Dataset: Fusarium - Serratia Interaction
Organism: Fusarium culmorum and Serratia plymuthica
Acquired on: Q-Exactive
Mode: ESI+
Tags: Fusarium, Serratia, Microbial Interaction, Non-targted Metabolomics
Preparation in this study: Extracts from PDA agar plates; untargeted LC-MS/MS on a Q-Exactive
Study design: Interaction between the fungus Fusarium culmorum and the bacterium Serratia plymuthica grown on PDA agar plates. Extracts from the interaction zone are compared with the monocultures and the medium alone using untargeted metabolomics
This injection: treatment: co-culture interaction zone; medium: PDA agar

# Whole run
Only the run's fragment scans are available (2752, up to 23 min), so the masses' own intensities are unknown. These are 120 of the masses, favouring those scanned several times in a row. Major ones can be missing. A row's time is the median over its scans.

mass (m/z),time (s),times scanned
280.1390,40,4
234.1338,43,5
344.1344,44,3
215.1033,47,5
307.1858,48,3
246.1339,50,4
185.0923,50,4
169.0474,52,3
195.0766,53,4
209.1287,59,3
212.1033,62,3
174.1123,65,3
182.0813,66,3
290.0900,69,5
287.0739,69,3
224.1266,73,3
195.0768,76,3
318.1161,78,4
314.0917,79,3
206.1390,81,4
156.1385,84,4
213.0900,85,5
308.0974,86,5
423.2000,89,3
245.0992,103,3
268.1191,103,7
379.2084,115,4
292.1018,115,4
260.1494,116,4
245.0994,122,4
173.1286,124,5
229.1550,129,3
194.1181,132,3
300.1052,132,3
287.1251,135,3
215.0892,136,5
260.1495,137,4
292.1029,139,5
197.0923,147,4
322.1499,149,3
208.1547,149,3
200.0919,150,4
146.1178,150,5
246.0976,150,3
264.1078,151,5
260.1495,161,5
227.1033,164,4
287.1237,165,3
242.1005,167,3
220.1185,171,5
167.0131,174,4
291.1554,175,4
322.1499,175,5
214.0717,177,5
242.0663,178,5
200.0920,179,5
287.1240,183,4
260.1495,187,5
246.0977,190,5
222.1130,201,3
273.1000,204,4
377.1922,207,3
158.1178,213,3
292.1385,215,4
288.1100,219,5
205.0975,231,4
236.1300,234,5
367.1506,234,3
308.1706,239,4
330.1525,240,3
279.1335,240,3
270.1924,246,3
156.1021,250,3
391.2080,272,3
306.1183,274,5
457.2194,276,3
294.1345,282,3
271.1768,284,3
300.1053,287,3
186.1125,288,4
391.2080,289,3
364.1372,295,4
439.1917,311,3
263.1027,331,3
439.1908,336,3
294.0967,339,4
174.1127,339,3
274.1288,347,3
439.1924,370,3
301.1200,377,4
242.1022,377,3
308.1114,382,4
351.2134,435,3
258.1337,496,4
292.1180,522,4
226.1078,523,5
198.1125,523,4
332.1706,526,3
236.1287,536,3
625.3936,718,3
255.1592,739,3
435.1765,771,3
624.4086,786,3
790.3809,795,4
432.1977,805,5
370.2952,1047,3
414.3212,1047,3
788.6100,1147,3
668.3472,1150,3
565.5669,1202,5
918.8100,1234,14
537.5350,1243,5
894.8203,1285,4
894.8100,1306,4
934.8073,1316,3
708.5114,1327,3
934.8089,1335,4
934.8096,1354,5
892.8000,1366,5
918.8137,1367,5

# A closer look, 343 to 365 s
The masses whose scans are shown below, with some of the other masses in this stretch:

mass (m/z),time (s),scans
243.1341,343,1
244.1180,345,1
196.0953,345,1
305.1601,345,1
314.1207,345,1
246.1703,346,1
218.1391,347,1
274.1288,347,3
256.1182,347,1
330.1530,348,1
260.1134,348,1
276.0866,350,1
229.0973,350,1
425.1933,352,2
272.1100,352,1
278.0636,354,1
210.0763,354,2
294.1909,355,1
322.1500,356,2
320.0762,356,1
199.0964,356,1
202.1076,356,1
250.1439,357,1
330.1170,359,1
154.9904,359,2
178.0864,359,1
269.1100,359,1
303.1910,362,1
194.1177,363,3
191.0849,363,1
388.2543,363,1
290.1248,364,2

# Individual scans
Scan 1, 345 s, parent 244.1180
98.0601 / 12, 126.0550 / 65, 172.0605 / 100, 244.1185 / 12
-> The ion is C11H18NO5+. Likely class: Carboxylic acids and derivatives.
Peaks: m/z 244.1185 C11H18NO5+ precursor; m/z 172.0605 C7H10NO4+ (C4H8O lost); m/z 126.0550 C6H8NO2+; m/z 98.0601 C5H8NO+

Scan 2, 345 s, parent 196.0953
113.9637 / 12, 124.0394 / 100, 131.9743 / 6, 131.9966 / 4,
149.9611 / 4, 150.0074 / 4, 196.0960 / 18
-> Tentative composition C8H15NNaO3+. Another ion of the same compound would help confirm this.

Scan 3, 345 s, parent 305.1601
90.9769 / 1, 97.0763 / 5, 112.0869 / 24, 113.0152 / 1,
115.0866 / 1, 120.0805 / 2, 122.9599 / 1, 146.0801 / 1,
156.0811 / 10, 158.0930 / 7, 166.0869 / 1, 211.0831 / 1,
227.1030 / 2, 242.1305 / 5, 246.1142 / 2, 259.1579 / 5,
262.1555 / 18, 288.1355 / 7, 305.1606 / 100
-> Ion C15H21N4O3+; neutral C15H20N4O3, RDBE 8; structure open.
Peaks: m/z 305.1606 C15H21N4O3+ precursor; m/z 288.1355 C15H18N3O3+ (NH3 lost); m/z 262.1555 C14H20N3O2+ (HNCO lost); m/z 211.0831 C8H11N4O3+ (C7H10 lost); m/z 166.0869 C9H12NO2+; m/z 158.0930 C6H12N3O2+; m/z 156.0811 C11H10N+; m/z 120.0805 C8H10N+; m/z 115.0866 C5H11N2O+; m/z 112.0869 C5H10N3+; m/z 97.0763 C5H9N2+

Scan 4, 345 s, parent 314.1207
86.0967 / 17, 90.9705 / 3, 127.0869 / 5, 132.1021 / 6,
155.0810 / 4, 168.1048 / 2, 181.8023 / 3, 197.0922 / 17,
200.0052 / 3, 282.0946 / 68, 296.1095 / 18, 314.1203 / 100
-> Neutral losses: H2O to 296.1095, CH4O to 282.0946. Candidate ion formulas, none certain: C18H20NO2S+, score 0.50. The first would be C18H19NO2S as [M+H]+. Under C18H20NO2S+: fragments: 296.1095 C18H18NOS+, 282.0946 C17H16NOS+, 132.1021 C6H14NO2+, 86.0967 C5H12N+. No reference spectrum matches.

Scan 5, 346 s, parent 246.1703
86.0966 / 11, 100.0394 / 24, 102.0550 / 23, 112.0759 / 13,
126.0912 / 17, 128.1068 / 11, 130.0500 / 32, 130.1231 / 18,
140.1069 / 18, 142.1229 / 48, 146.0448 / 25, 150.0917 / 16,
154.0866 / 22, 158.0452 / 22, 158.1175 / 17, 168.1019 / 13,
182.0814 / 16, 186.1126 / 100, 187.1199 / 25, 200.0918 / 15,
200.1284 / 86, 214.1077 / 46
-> Tentative composition C12H24NO4+.
Peaks: m/z 200.1284 C10H18NO3+ (C2H6O lost); m/z 186.1126 C9H16NO3+ (C3H8O lost); m/z 168.1019 C9H14NO2+; m/z 158.1175 C8H16NO2+ (C4H8O2 lost); m/z 150.0917 C9H12NO+; m/z 146.0448 C5H8NO4+; m/z 142.1229 C8H16NO+; m/z 140.1069 C8H14NO+; m/z 130.1231 C7H16NO+; m/z 130.0500 C5H8NO3+; m/z 128.1068 C7H14NO+; m/z 126.0912 C7H12NO+; m/z 112.0759 C6H10NO+; m/z 102.0550 C4H8NO2+; m/z 100.0394 C4H6NO2+; m/z 86.0966 C5H12N+

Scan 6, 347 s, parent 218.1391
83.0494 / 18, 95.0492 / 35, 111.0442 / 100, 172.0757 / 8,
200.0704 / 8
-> Likely formula C10H16O4 ([M+NH4]+, ion C10H20NO4+).
Peaks: m/z 111.0442 C6H7O2+; m/z 95.0492 C6H7O+; m/z 83.0494 C5H7O+
Ranked candidates for C10H16O4 [M+NH4]+: [5-(2-ethoxyethoxymethyl)furan-2-yl]methanol, CCOCCOCc1ccc(CO)o1: 24%; none of these: 76%

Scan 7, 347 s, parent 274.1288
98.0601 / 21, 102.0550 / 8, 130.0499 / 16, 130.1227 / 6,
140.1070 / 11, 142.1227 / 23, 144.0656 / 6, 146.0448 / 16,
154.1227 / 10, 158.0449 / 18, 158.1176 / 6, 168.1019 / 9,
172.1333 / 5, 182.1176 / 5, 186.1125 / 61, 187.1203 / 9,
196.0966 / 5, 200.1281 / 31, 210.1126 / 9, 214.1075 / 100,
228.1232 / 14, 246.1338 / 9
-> The ion is C12H20NO6+. Likely class: Carboxylic acids and derivatives.
Peaks: m/z 246.1338 C11H20NO5+ (CO lost); m/z 228.1232 C11H18NO4+ (CH2O2 lost); m/z 214.1075 C10H16NO4+ (C2H4O2 lost); m/z 210.1126 C11H16NO3+ (CH2O2 + H2O lost); m/z 200.1281 C10H18NO3+ (C2H2O3 lost); m/z 196.0966 C10H14NO3+ (C2H6O3 lost); m/z 186.1125 C9H16NO3+ (C3H4O3 lost); m/z 182.1176 C10H16NO2+ (C2H4O4 lost); m/z 172.1333 C9H18NO2+; m/z 168.1019 C9H14NO2+; m/z 158.1176 C8H16NO2+; m/z 158.0449 C6H8NO4+; m/z 154.1227 C9H16NO+; m/z 146.0448 C5H8NO4+; m/z 144.0656 C6H10NO3+; m/z 142.1227 C8H16NO+; m/z 140.1070 C8H14NO+; m/z 130.1227 C7H16NO+; m/z 130.0499 C5H8NO3+; m/z 102.0550 C4H8NO2+; m/z 98.0601 C5H8NO+

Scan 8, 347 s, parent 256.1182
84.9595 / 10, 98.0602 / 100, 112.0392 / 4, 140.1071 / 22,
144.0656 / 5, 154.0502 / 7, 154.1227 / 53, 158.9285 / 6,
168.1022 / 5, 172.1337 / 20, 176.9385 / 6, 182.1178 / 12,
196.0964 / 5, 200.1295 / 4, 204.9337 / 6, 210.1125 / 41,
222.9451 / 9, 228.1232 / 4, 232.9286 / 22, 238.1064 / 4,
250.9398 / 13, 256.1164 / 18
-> The ion is C12H18NO5+. Likely class: Carboxylic acids and derivatives.
Peaks: m/z 256.1164 C12H18NO5+ precursor; m/z 228.1232 C11H18NO4+ (CO lost); m/z 210.1125 C11H16NO3+ (CH2O2 lost); m/z 196.0964 C10H14NO3+ (C2H4O2 lost); m/z 182.1178 C10H16NO2+ (C2H2O3 lost); m/z 172.1337 C9H18NO2+ (C3O3 lost); m/z 168.1022 C9H14NO2+ (C3H4O3 lost); m/z 154.1227 C9H16NO+; m/z 154.0502 C7H8NO3+; m/z 144.0656 C6H10NO3+; m/z 140.1071 C8H14NO+; m/z 98.0602 C5H8NO+

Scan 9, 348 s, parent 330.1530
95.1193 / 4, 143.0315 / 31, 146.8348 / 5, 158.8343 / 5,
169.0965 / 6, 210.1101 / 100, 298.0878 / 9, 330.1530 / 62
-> Tentative composition C13H25NNaO7+.
Peaks: m/z 330.1530 C13H25NNaO7+ precursor; m/z 210.1101 C9H17NNaO3+; m/z 143.0315 C4H8NaO4+

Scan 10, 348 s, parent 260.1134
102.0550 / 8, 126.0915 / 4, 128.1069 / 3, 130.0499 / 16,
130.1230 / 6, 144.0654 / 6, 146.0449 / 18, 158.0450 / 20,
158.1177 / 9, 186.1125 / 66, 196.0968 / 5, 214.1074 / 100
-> Likely formula C11H17NO6 ([M+H]+, ion C11H18NO6+). Likely class: Carboxylic acids and derivatives.
Peaks: m/z 214.1074 C10H16NO4+ (CH2O2 lost); m/z 196.0968 C10H14NO3+ (CH2O2 + H2O lost); m/z 186.1125 C9H16NO3+ (C2H2O3 lost); m/z 158.1177 C8H16NO2+; m/z 158.0450 C6H8NO4+; m/z 146.0449 C5H8NO4+; m/z 144.0654 C6H10NO3+; m/z 130.1230 C7H16NO+; m/z 130.0499 C5H8NO3+; m/z 126.0915 C7H12NO+; m/z 102.0550 C4H8NO2+
Ranked candidates for C11H17NO6 [M+H]+: CC(C)CC(C(=O)O)N1C(=O)COCC1C(=O)O (in silico): 6%; COC(=O)C1OC1C(=O)NC(CC(C)C)C(=O)O: 4%; none of these: 90%

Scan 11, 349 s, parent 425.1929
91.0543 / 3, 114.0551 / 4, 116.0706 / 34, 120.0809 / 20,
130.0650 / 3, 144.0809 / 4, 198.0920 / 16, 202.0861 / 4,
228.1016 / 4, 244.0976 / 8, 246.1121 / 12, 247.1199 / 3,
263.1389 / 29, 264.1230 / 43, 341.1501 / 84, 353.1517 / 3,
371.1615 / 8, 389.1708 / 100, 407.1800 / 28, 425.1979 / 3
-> Likely formula C20H28N2O8 ([M+H]+, ion C20H29N2O8+). Likely class: Carboxylic acids and derivatives.
Peaks: m/z 407.1800 C20H27N2O7+ (H2O lost); m/z 389.1708 C20H25N2O6+ (2 H2O lost); m/z 371.1615 C20H23N2O5+ (3 H2O lost); m/z 341.1501 C19H21N2O4+; m/z 264.1230 C14H18NO4+; m/z 263.1389 C14H19N2O3+; m/z 246.1121 C14H16NO3+; m/z 244.0976 C14H14NO3+; m/z 228.1016 C14H14NO2+; m/z 198.0920 C13H12NO+; m/z 144.0809 C10H10N+; m/z 120.0809 C8H10N+; m/z 116.0706 C5H10NO2+; m/z 114.0551 C5H8NO2+
Ranked candidates for C20H28N2O8 [M+H]+: O=C(CNC(Cc1ccccc1)C(=O)N1CCCC1C(=O)O)C(O)C(O)C(O)CO (in silico): 13%; O=C(O)C1CCCN1C(=O)C(Cc1ccccc1)NCC1(O)OC(CO)C(O)C1O (in silico): 4%; none of these: 83%

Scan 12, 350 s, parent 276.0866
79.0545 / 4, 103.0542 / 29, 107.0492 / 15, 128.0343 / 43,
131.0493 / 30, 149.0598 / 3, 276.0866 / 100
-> Tentative composition C14H14NO5+.
Peaks: m/z 276.0866 C14H14NO5+ precursor; m/z 149.0598 C9H9O2+; m/z 131.0493 C9H7O+; m/z 128.0343 C5H6NO3+; m/z 107.0492 C7H7O+; m/z 103.0542 C8H7+; m/z 79.0545 C6H7+

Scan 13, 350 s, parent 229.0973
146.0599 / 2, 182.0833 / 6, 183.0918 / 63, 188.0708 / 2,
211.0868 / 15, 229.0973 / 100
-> Likely formula C13H12N2O2 ([M+H]+, ion C13H13N2O2+).
Peaks: m/z 229.0973 C13H13N2O2+ precursor; m/z 211.0868 C13H11N2O+ (H2O lost); m/z 183.0918 C12H11N2+ (CH2O2 lost)
Ranked candidates for C13H12N2O2 [M+H]+: 1,4,5,10-tetrahydrophenazine-1-carboxylic acid, O=C(O)C1C=CCC2=C1Nc1ccccc1N2: 44%; CC1=NC(C(=O)O)Cc2c1[nH]c1ccccc21: 8%; 2-(4,9-dihydro-3H-pyrido[3,4-b]indol-1-yl)acetic acid, O=C(O)CC1=NCCc2c1[nH]c1ccccc21: 7%; OC1C2CC(c3nc4ccccc4nc32)C1O: 6%; none of these: 35%

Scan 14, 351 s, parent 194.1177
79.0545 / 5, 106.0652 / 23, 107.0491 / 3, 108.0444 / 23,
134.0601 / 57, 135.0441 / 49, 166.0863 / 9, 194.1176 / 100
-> Likely formula C11H15NO2 ([M+H]+, ion C11H16NO2+).
Peaks: m/z 194.1176 C11H16NO2+ precursor; m/z 166.0863 C9H12NO2+ (C2H4 lost); m/z 135.0441 C8H7O2+ (C3H9N lost); m/z 134.0601 C8H8NO+ (C3H8O lost); m/z 108.0444 C6H6NO+ (C5H10O lost); m/z 107.0491 C7H7O+ (C4H9NO lost); m/z 106.0652 C7H8N+ (C4H8O2 lost); m/z 79.0545 C6H7+

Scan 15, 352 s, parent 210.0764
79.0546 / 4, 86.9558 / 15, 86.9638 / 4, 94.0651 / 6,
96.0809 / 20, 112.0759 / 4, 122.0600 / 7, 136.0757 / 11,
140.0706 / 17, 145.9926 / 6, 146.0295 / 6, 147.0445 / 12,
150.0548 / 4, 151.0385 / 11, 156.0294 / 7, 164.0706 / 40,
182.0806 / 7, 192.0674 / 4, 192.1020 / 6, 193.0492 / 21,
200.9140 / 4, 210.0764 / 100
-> The ion is C10H12NO4+.
Peaks: m/z 210.0764 C10H12NO4+ precursor; m/z 193.0492 C10H9O4+ (NH3 lost); m/z 182.0806 C9H12NO3+ (CO lost); m/z 164.0706 C9H10NO2+ (CH2O2 lost); m/z 156.0294 C6H6NO4+ (C4H6 lost); m/z 151.0385 C8H7O3+ (C2H5NO lost); m/z 150.0548 C8H8NO2+ (C2H4O2 lost); m/z 147.0445 C9H7O2+ (CH5NO2 lost); m/z 140.0706 C7H10NO2+ (C3H2O2 lost); m/z 136.0757 C8H10NO+ (C2H2O3 lost); m/z 122.0600 C7H8NO+ (C3H4O3 lost); m/z 112.0759 C6H10NO+ (C4H2O3 lost); m/z 96.0809 C6H10N+; m/z 94.0651 C6H8N+; m/z 79.0546 C6H7+

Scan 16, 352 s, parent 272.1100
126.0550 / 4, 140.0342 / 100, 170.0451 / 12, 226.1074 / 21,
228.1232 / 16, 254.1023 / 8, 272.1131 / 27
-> Tentative composition C12H18NO6+.
Peaks: m/z 272.1131 C12H18NO6+ precursor; m/z 254.1023 C12H16NO5+ (H2O lost); m/z 228.1232 C11H18NO4+ (CO2 lost); m/z 226.1074 C11H16NO4+ (CH2O2 lost); m/z 170.0451 C7H8NO4+; m/z 140.0342 C6H6NO3+; m/z 126.0550 C6H8NO2+

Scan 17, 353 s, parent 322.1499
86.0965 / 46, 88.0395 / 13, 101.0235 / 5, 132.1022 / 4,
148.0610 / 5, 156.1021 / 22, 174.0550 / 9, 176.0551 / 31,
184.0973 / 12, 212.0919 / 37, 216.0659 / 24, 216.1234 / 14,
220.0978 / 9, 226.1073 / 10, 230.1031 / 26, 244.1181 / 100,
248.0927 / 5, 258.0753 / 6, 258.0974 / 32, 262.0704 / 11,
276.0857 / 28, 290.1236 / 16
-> Likely formula C13H23NO8 ([M+H]+, ion C13H24NO8+). Likely class: Carboxylic acids and derivatives.
Peaks: m/z 290.1236 C12H20NO7+ (CH4O lost); m/z 258.0974 C11H16NO6+; m/z 244.1181 C11H18NO5+ (C2H6O3 lost); m/z 230.1031 C10H16NO5+ (C3H8O3 lost); m/z 226.1073 C11H16NO4+; m/z 220.0978 C12H14NO3+; m/z 216.1234 C10H18NO4+; m/z 212.0919 C10H14NO4+; m/z 184.0973 C9H14NO3+; m/z 176.0551 C6H10NO5+; m/z 174.0550 C10H8NO2+; m/z 156.1021 C8H14NO2+; m/z 148.0610 C5H10NO4+; m/z 132.1022 C6H14NO2+; m/z 101.0235 C4H5O3+; m/z 88.0395 C3H6NO2+; m/z 86.0965 C5H12N+

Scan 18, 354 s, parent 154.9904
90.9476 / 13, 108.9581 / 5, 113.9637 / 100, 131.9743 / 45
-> Reads as inorganic or metal-containing ion.

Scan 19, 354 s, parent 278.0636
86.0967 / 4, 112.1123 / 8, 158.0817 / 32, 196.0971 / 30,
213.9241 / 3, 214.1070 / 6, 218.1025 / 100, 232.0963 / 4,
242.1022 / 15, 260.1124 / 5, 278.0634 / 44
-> The ion is C11H13NNaO6+. Another ion of the same compound would help confirm this. Some main peaks are unassigned, so the spectrum may be mixed.

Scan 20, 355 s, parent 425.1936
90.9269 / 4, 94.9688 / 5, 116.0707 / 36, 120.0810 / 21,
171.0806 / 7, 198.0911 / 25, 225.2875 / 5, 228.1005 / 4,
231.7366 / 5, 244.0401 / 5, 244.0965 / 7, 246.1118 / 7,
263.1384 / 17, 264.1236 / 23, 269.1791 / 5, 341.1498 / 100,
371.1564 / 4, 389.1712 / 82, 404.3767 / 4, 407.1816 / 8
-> Likely formula C20H28N2O8 ([M+H]+, ion C20H29N2O8+). Likely class: Carboxylic acids and derivatives.
Peaks: m/z 407.1816 C20H27N2O7+ (H2O lost); m/z 389.1712 C20H25N2O6+ (2 H2O lost); m/z 341.1498 C19H21N2O4+; m/z 264.1236 C14H18NO4+; m/z 263.1384 C14H19N2O3+; m/z 246.1118 C14H16NO3+; m/z 244.0965 C14H14NO3+; m/z 198.0911 C13H12NO+; m/z 171.0806 C12H11O+; m/z 120.0810 C8H10N+; m/z 116.0707 C5H10NO2+
Ranked candidates for C20H28N2O8 [M+H]+: O=C(CNC(Cc1ccccc1)C(=O)N1CCCC1C(=O)O)C(O)C(O)C(O)CO (in silico): 13%; O=C(O)C1CCCN1C(=O)C(Cc1ccccc1)NCC1(O)OC(CO)C(O)C1O (in silico): 4%; none of these: 83%

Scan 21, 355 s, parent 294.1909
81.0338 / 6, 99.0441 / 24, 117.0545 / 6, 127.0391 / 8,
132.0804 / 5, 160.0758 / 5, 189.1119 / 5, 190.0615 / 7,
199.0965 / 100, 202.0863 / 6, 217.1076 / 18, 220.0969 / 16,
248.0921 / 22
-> Small ions: 117.0545 C5H9O3+, 81.0338 C5H5O+. Candidate ion formulas, none certain: C13H28NO6+, score 0.48. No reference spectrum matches.

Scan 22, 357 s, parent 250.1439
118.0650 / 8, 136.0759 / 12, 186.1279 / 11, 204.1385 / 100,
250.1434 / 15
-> The ion is C14H20NO3+.
Peaks: m/z 250.1434 C14H20NO3+ precursor; m/z 204.1385 C13H18NO+ (CH2O2 lost); m/z 186.1279 C13H16N+ (CH2O2 + H2O lost); m/z 136.0759 C8H10NO+; m/z 118.0650 C8H8N+

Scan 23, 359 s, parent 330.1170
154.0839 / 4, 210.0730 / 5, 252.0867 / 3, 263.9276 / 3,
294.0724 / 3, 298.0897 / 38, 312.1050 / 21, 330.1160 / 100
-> Neutral losses: CH4O to 298.0897. Candidate ion formulas, none certain: C12H21NNaO8+, score 0.68. The first would be C12H21NO8 as [M+Na]+. Under C12H21NNaO8+: fragments: 312.1050 C12H19NNaO7+, 298.0897 C11H17NNaO7+, 252.0867 C12H14NO5+, 210.0730 C8H13NNaO4+, 154.0839 C6H13NNaO2+. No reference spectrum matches.

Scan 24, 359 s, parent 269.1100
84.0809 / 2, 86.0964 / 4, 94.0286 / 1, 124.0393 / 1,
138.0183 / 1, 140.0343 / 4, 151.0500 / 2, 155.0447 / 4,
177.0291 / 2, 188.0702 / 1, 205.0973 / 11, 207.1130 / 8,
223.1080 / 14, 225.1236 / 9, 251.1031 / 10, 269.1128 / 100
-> Small ions: 86.0964 C5H12N+, 84.0809 C5H10N+. Often a marker: 86.0964 (leucine or isoleucine immonium), 84.0809 (lysine or pipecolate immonium); isomers are possible. Formula: undetermined. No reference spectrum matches.

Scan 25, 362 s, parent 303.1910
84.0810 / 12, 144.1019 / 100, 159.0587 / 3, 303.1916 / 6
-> Tentative composition C14H27N2O5+. This scan alone may not settle the call.
Peaks: m/z 303.1916 C14H27N2O5+ precursor; m/z 144.1019 C7H14NO2+; m/z 84.0810 C5H10N+

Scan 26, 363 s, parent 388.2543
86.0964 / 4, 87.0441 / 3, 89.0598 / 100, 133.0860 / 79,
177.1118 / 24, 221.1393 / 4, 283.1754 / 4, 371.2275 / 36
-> Best structure, with high confidence: Octaethylene glycol, OCCOCCOCCOCCOCCOCCOCCOCCO (C16H34O9, [M+NH4]+). Likely class: Organooxygen compounds.
Peaks: m/z 371.2275 C16H35O9+ (NH3 lost); m/z 283.1754 C12H27O7+ (piece *OCCOCCOCCOCCOCCOCCO); m/z 177.1118 C8H17O4+ (piece *CCOCCOCCOCCO); m/z 133.0860 C6H13O3+ (piece *CCOCCOCCO); m/z 89.0598 C4H9O2+ (piece *CCOCCO)
Ranked candidates for C16H34O9 [M+NH4]+: Octaethylene glycol, OCCOCCOCCOCCOCCOCCOCCOCCO: 91%; none of these: 9%

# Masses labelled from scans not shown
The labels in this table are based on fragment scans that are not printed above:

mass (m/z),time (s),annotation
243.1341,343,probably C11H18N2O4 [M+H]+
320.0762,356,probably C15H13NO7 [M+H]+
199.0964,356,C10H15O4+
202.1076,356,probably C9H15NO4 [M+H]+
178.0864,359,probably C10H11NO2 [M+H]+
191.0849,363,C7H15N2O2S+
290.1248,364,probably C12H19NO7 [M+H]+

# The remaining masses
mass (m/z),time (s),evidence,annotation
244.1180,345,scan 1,C11H18NO5+
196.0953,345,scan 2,tentatively C8H15NNaO3+
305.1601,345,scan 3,C15H21N4O3+
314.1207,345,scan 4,not assigned
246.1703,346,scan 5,tentatively C12H24NO4+
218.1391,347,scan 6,probably C10H16O4 [M+NH4]+
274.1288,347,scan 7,C12H20NO6+
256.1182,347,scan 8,C12H18NO5+
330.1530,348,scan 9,tentatively C13H25NNaO7+
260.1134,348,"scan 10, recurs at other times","probably C11H17NO6 [M+H]+ (perhaps background, or a peak's tail)"
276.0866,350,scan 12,tentatively C14H14NO5+
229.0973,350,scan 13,probably C13H12N2O2 [M+H]+
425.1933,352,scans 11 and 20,probably C20H28N2O8 [M+H]+
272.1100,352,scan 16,tentatively C12H18NO6+
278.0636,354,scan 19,probably C11H13NNaO6+ (the spectrum may be mixed)
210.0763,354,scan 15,C10H12NO4+
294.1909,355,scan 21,not assigned
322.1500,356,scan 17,probably C13H23NO8 [M+H]+
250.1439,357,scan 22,C14H20NO3+
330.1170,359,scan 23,not assigned
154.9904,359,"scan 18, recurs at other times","probably an inorganic or metal-containing ion (perhaps background, or a peak's tail)"
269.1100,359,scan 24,not assigned
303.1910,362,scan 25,tentatively C14H27N2O5+
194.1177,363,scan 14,probably C11H15NO2 [M+H]+
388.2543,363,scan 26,"Octaethylene glycol, C16H34O9 [M+NH4]+, usually a lab contaminant"